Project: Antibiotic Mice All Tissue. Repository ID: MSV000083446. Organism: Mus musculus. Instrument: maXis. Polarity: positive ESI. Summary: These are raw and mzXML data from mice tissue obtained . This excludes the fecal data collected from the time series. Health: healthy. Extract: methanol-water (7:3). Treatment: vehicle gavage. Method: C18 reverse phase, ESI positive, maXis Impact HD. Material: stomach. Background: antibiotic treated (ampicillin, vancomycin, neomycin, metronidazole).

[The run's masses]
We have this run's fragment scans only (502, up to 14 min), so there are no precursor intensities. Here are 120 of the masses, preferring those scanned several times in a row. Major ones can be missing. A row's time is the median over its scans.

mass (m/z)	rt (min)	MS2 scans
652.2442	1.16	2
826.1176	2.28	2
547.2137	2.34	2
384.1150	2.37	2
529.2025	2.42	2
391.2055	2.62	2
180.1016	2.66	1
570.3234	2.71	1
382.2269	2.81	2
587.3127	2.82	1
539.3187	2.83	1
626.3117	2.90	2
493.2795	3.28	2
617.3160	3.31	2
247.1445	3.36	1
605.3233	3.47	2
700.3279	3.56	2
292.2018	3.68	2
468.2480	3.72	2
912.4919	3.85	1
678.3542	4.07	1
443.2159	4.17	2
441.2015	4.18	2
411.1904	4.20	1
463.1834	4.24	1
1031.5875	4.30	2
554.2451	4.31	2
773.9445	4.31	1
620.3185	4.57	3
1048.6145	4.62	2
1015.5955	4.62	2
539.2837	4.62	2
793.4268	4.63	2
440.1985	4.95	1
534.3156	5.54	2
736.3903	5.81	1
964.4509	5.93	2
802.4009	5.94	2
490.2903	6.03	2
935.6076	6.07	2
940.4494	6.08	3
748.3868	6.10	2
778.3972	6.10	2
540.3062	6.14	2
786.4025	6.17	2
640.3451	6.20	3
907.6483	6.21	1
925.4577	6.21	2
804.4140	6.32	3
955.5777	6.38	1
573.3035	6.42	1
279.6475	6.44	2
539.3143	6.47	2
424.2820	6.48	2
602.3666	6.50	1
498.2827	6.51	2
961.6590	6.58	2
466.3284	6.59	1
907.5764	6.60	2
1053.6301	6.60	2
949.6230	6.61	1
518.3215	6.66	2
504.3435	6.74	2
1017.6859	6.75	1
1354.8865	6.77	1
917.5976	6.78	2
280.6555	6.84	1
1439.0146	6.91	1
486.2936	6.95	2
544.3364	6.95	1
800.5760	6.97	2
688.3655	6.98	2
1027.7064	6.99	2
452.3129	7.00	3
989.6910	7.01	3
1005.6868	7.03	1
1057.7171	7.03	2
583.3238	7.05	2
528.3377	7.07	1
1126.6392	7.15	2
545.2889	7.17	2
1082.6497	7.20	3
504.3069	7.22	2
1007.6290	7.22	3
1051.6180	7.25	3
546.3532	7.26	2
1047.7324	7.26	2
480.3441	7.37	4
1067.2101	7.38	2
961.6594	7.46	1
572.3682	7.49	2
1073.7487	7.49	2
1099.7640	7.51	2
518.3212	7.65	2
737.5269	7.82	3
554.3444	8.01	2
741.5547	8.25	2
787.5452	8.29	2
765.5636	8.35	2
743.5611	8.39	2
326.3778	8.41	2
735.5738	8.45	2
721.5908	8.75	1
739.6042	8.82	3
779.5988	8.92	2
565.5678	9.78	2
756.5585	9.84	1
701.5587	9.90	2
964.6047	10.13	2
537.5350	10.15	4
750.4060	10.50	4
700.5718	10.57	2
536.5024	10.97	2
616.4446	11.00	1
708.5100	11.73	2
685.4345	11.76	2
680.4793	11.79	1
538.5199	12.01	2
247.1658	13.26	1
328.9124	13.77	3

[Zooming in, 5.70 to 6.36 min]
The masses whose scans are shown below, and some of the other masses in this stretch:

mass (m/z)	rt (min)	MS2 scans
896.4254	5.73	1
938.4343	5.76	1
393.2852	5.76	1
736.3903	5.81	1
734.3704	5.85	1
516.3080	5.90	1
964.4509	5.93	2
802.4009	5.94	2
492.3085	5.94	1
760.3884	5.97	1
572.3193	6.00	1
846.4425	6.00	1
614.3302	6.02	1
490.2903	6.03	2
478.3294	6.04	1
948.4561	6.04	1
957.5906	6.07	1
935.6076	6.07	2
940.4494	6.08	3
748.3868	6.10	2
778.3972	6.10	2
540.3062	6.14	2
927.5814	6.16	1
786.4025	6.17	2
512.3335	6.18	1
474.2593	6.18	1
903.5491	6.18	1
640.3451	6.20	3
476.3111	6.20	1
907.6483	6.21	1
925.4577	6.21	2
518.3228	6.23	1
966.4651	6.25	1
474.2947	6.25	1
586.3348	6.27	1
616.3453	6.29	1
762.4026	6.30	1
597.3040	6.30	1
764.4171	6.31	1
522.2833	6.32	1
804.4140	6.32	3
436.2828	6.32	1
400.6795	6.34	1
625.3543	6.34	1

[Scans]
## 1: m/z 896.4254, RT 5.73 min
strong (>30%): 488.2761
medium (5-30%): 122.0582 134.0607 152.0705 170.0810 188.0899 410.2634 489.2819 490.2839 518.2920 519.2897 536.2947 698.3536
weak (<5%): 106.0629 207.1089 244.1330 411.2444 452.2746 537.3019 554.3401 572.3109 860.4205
Small ions: 170.0810 C8H12NO3+, 152.0705 C8H10NO2+. No formula scored well. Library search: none.

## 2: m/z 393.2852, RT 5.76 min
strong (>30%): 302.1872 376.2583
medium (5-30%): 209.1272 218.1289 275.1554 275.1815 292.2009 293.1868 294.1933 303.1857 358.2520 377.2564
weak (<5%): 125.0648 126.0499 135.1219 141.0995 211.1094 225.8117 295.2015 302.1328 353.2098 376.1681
Tentatively CC(C)(C)C(=O)Nc1cc(NC(=O)C(C)(C)C)cc(NC(=O)C(C)(C)C)c1 (C21H33N3O3, [M+NH4]+). Class: Benzene and substituted derivatives.
Ranked candidates for C21H33N3O3 [M+NH4]+: CC(C)(C)C(=O)Nc1cc(NC(=O)C(C)(C)C)cc(NC(=O)C(C)(C)C)c1 (0.64); N-[3,5-bis(2-methylbutanoylamino)phenyl]-2-methylbutanamide, CCC(C)C(=O)Nc1cc(NC(=O)C(C)CC)cc(NC(=O)C(C)CC)c1 (0.05); not listed (0.31)
Peak assignments: 209.1272 C11H17N2O2+; 218.1289 C12H16N3O+; 292.2009 C16H26N3O2+; 293.1868 C19H23N3+•; 294.1933 C16H26N2O3+•; 302.1872 C19H26O3+•; 376.2583 C21H34N3O3+

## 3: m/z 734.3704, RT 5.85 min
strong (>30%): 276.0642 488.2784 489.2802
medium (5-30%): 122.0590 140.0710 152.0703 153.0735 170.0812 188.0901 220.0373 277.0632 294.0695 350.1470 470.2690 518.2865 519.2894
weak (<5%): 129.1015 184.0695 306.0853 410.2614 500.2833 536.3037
Small ions: 170.0812 C8H12NO3+, 152.0703 C8H10NO2+. No formula scored well. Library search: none.

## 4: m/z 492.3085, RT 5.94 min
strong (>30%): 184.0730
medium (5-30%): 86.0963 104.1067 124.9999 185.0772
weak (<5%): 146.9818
Tentatively the lipid LPC 16:2 (C24H46NO7P, [M+H]+).
Peak assignments: 86.0963 C5H12N+; 104.1067 C5H14NO+; 124.9999 C2H6O4P+; 184.0730 C5H15NO4P+

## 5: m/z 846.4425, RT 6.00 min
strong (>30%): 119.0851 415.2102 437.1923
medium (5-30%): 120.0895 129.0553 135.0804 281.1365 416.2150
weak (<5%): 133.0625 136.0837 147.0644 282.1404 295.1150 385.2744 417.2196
Ion formula probably C48H64NO12+. This ion alone may not settle the call.
Peak assignments: 119.0851 C9H11+; 135.0804 C9H11O+; 147.0644 C6H11O4+; 281.1365 C15H21O5+; 415.2102 C24H31O6+

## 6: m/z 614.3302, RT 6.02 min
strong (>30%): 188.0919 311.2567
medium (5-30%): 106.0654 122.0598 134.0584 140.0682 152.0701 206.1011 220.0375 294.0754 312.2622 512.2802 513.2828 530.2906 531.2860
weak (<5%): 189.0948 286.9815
Ion formula probably C27H53NO12P+.
Ranked candidates for C27H52NO12P [M+H]+: CCCCCCC=CCCCCCCCC(=O)OCC(O)COP(=O)(O)OCCNCC1(O)OCC(O)C(O)C1O (in silico) (0.09); CCCCCCC=CCCCCCCCC(=O)OC(CO)COP(=O)(O)OCCNCC1(O)OCC(O)C(O)C1O (in silico) (0.04); not listed (0.87)
Peak assignments: 106.0654 C7H8N+; 122.0598 C7H8NO+; 152.0701 C8H10NO2+; 188.0919 C8H14NO4+; 206.1011 C8H16NO5+; 294.0754 C17H12NO4+; 311.2567 C19H35O3+

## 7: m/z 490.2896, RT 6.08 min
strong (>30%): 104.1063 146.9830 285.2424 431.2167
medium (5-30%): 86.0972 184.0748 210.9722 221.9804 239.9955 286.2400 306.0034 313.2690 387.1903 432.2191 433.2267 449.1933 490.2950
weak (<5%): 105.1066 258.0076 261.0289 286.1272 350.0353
Tentatively the lipid LPC 14:0 (C22H46NO7P, [M+Na]+).
Peak assignments: 104.1063 C5H14NO+; 146.9830 C4H4O4P+; 184.0748 C12H10NO+; 285.2424 C17H33O3+; 387.1903 C17H33NaO6P+; 431.2167 C19H37NaO7P+

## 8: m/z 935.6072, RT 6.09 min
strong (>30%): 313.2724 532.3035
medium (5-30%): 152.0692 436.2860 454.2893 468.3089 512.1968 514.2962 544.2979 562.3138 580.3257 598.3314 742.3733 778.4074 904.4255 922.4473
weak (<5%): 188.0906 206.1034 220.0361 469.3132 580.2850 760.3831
Elutes with scan 7, and the two masses fit one molecule, C22H46NO7P, as [M+Na]+ there and [2M+H]+ here. That would make the ion C44H93N2O14P2+.
Peak assignments: 152.0692 C8H10NO2+; 188.0906 C8H14NO4+; 220.0361 C7H11NO5P+; 313.2724 C19H37O3+; 598.3314 C27H53NO11P+

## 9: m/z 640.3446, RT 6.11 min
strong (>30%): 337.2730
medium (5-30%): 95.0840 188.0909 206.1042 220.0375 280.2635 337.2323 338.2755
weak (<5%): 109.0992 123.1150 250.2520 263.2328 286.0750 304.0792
Ion formula probably C29H55NO12P+. A better scan would help confirm this.
Ranked candidates for C29H54NO12P [M+H]+: CCCCCC=CCC=CCCCCCCCC(=O)OCC(O)COP(=O)(O)OCCNCC1(O)OCC(O)C(O)C1O (0.11); Hexosyl LPE 18:2, CCCCCC=CCC=CCCCCCCCC(=O)OC(CO)COP(=O)(O)OCCNC1OC(CO)C(O)C(O)C1O (0.11); CCCCCC=CCC=CCCCCCCCC(=O)OC(CO)COP(=O)(O)OCCNCC1(O)OCC(O)C(O)C1O (0.03); not listed (0.75)
Peak assignments: 188.0909 C8H14NO4+; 280.2635 C18H34NO+; 337.2730 C21H37O3+

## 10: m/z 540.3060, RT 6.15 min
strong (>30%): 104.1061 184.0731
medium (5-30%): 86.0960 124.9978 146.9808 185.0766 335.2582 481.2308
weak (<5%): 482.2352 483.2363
Ion formula probably C26H48NNaO7P+.
Peak assignments: 86.0960 C5H12N+; 104.1061 C5H14NO+; 146.9808 C2H5NaO4P+; 335.2582 C21H35O3+; 481.2308 C23H39NaO7P+

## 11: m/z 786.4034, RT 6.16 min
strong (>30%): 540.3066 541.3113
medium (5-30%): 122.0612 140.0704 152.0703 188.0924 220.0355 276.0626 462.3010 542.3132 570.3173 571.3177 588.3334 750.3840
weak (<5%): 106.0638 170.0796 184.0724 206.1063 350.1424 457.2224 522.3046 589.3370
Small ions: 152.0703 C8H10NO2+, 140.0704 C7H10NO2+. No formula scored well. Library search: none.

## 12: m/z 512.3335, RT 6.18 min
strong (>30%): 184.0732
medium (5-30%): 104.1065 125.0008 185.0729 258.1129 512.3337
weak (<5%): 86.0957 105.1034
Tentatively the lipid LPC 16:0;O (C24H50NO8P, [M+H]+).
Peak assignments: 86.0957 C5H12N+; 104.1065 C5H14NO+; 184.0732 C5H15NO4P+; 512.3337 C24H51NO8P+ precursor

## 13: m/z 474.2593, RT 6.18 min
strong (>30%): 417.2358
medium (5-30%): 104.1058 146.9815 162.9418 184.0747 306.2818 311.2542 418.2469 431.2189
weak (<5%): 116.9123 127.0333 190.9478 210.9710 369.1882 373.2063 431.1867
Probably LPE 16:1, C21H42NO7P, as [M+Na]+. A better scan would help confirm this.
Peak assignments: 104.1058 C5H14NO+; 146.9815 C2H5NaO4P+; 162.9418 C3O6P+; 184.0747 C12H10NO+; 311.2542 C17H36NaO3+; 417.2358 C19H39NaO6P+

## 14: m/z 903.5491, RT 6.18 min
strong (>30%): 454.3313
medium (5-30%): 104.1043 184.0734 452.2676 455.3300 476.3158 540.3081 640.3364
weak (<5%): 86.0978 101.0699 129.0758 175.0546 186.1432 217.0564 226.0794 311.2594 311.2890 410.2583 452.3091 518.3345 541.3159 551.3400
Ion formula probably C42H85N2O14P2+. A better scan would help confirm this.
Peak assignments: 184.0734 C5H15NO4P+; 452.2676 C21H44NO5P2+; 454.3313 C29H44NO3+; 476.3158 C31H42NO3+; 640.3364 C29H56NO10P2+

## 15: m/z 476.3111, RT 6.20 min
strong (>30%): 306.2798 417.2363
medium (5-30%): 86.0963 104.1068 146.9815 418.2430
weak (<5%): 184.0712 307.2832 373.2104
Tentatively the lipid LPC O-14:0 (C22H48NO6P, [M+Na]+).
Peak assignments: 86.0963 C5H12N+; 104.1068 C5H14NO+; 146.9815 C2H5NaO4P+; 417.2363 C19H39NaO6P+

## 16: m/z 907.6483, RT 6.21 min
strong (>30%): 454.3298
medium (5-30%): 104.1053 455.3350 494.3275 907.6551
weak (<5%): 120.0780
Elutes with scan 15, and together they fit one molecule, C22H48NO6P, as [M+Na]+ there and [2M+H]+ here. The ion is then C44H97N2O12P2+.
Peak assignments: 454.3298 C29H44NO3+; 907.6551 C44H97N2O12P2+ precursor

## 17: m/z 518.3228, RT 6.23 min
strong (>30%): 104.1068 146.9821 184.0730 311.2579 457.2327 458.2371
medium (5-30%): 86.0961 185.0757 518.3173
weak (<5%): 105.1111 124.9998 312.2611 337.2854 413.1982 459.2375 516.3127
Ion C26H49NO7P+, likely [M+H]+ of C26H48NO7P; structure open. Class: Glycerophospholipids.
Peak assignments: 86.0961 C5H12N+; 104.1068 C5H14NO+; 184.0730 C5H15NO4P+; 311.2579 C19H35O3+

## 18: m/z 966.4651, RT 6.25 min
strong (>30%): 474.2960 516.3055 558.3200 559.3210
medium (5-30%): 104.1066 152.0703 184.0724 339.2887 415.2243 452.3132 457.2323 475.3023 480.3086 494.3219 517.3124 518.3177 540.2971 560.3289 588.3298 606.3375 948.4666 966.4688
Small ions: 152.0703 C8H10NO2+, 104.1066 C5H14NO+. No formula scored well. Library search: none.

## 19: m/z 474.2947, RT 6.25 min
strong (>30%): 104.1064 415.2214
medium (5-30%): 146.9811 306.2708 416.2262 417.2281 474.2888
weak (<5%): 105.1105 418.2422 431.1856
Probably LPC O-14:1, C22H46NO6P, as [M+Na]+.
Peak assignments: 104.1064 C5H14NO+; 146.9811 C2H5NaO4P+; 415.2214 C19H37NaO6P+; 474.2888 C22H46NNaO6P+ precursor

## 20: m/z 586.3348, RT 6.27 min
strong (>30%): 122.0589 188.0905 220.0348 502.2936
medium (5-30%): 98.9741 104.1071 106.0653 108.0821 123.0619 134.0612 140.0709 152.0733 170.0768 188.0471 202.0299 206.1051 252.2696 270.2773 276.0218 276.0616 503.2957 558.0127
Small ions: 106.0653 C7H8N+, 104.1071 C5H14NO+. No formula scored well. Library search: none.

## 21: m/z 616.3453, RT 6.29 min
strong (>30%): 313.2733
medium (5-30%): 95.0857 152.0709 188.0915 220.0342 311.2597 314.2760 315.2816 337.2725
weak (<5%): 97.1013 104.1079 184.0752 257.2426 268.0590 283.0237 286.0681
Ion C27H55NO12P+, likely [M+H]+ of C27H54NO12P; structure open.
Ranked candidates for C27H54NO12P [M+H]+: CCCCCCCCCCCCCCCC(=O)OCC(O)COP(=O)(O)OCCNCC1(O)OCC(O)C(O)C1O (0.23); CCCCCCCCCCCCCCCC(=O)OC(CO)COP(=O)(O)OCCNCC1(O)OCC(O)C(O)C1O (0.10); not listed (0.67)
Peak assignments: 95.0857 C7H11+; 152.0709 C8H10NO2+; 184.0752 C12H10NO+; 188.0915 C8H14NO4+; 286.0681 C8H17NO8P+; 313.2733 C19H37O3+; 337.2725 C21H37O3+

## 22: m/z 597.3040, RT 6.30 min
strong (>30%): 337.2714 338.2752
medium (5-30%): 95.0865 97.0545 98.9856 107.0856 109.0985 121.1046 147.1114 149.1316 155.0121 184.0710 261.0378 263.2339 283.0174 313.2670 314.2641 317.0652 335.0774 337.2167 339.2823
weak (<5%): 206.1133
Tentatively the lipid LPI 18:2 (C27H49O12P, [M+H]+). A better scan would help confirm this.
Peak assignments: 107.0856 C8H11+; 149.1316 C11H17+; 261.0378 C13H9O6+; 317.0652 C16H13O7+; 337.2714 C21H37O3+

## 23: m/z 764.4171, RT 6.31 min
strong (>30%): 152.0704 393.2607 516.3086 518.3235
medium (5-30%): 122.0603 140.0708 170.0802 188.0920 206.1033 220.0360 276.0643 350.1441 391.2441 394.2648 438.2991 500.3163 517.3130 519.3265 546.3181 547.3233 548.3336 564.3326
Small ions: 152.0704 C8H10NO2+, 140.0708 C7H10NO2+, 122.0603 C7H8NO+. No formula scored well. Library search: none.

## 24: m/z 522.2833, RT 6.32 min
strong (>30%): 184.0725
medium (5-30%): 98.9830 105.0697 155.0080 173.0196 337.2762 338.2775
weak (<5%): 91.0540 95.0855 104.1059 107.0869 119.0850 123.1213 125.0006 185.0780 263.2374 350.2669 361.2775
Tentatively the lipid LPS 18:2 (C24H44NO9P, [M+H]+).
Peak assignments: 95.0855 C7H11+; 98.9830 H4O4P+; 105.0697 C8H9+; 173.0196 C3H10O6P+; 184.0725 C5H15NO4P+; 350.2669 C21H36NO3+

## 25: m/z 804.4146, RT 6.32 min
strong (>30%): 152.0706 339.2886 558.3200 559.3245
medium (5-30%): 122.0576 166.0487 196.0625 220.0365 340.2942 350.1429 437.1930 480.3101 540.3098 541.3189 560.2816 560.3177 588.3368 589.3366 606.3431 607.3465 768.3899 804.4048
Neutral losses: 2 H2O to 768.3899. Small ions: 152.0706 C8H10NO2+. No formula scored well. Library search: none.

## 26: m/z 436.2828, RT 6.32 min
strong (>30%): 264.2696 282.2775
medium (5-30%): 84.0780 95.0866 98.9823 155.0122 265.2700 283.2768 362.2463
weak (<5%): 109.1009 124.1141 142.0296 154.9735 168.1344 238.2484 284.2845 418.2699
Ion formula probably C21H43NO6P+. A better scan would help confirm this.

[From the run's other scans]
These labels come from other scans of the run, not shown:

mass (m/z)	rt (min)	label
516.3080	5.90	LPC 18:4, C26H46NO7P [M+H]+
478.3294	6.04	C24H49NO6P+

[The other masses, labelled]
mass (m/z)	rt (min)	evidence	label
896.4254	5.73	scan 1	no label
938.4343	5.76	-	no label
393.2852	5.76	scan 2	tentatively CC(C)(C)C(=O)Nc1cc(NC(=O)C(C)(C)C)cc(NC(=O)C(C)(C)C)c1, C21H33N3O3 [M+NH4]+, usually a lab contaminant
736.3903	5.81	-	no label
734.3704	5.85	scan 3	no label
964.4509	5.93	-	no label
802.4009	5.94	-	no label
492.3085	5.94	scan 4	tentatively LPC 16:2, C24H46NO7P [M+H]+
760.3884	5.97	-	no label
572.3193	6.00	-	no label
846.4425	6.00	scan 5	tentatively C48H64NO12+
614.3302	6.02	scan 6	tentatively C27H53NO12P+
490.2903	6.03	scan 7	tentatively LPC 14:0, C22H46NO7P [M+Na]+
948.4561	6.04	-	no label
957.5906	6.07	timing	probably [2M+Na]+ of the molecule that gives 490.2903 (tentatively LPC 14:0)
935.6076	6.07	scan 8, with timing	probably [2M+H]+ of the molecule that gives 490.2903 (tentatively LPC 14:0)
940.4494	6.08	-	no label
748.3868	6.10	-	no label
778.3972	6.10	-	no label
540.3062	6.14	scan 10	tentatively C26H48NNaO7P+
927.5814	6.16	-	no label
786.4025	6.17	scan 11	no label
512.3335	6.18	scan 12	tentatively LPC 16:0;O, C24H50NO8P [M+H]+
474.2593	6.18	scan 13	likely LPE 16:1, C21H42NO7P [M+Na]+
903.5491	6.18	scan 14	tentatively C42H85N2O14P2+
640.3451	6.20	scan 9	tentatively C29H55NO12P+
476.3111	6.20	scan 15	tentatively LPC O-14:0, C22H48NO6P [M+Na]+
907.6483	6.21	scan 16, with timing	probably [2M+H]+ of the molecule that gives 476.3111 (tentatively LPC O-14:0)
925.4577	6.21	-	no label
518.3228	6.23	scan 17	probably C26H48NO7P [M+H]+
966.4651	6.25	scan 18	no label
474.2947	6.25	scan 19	likely LPC O-14:1, C22H46NO6P [M+Na]+
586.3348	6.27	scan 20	no label
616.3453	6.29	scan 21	probably C27H54NO12P [M+H]+
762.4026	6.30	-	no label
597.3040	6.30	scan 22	tentatively LPI 18:2, C27H49O12P [M+H]+
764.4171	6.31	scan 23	no label
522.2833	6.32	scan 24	tentatively LPS 18:2, C24H44NO9P [M+H]+
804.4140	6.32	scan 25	no label
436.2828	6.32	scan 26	tentatively C21H43NO6P+
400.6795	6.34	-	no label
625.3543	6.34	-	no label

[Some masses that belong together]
- At 6.03 min, 3 masses probably come from one molecule, tentatively LPC 14:0 (C22H46NO7P): 490.2903 [M+Na]+, 935.6076 [2M+H]+ and 957.5906 [2M+Na]+.
- At 6.20 min, 2 masses probably come from one molecule, tentatively LPC O-14:0 (C22H48NO6P): 476.3111 [M+Na]+ and 907.6483 [2M+H]+.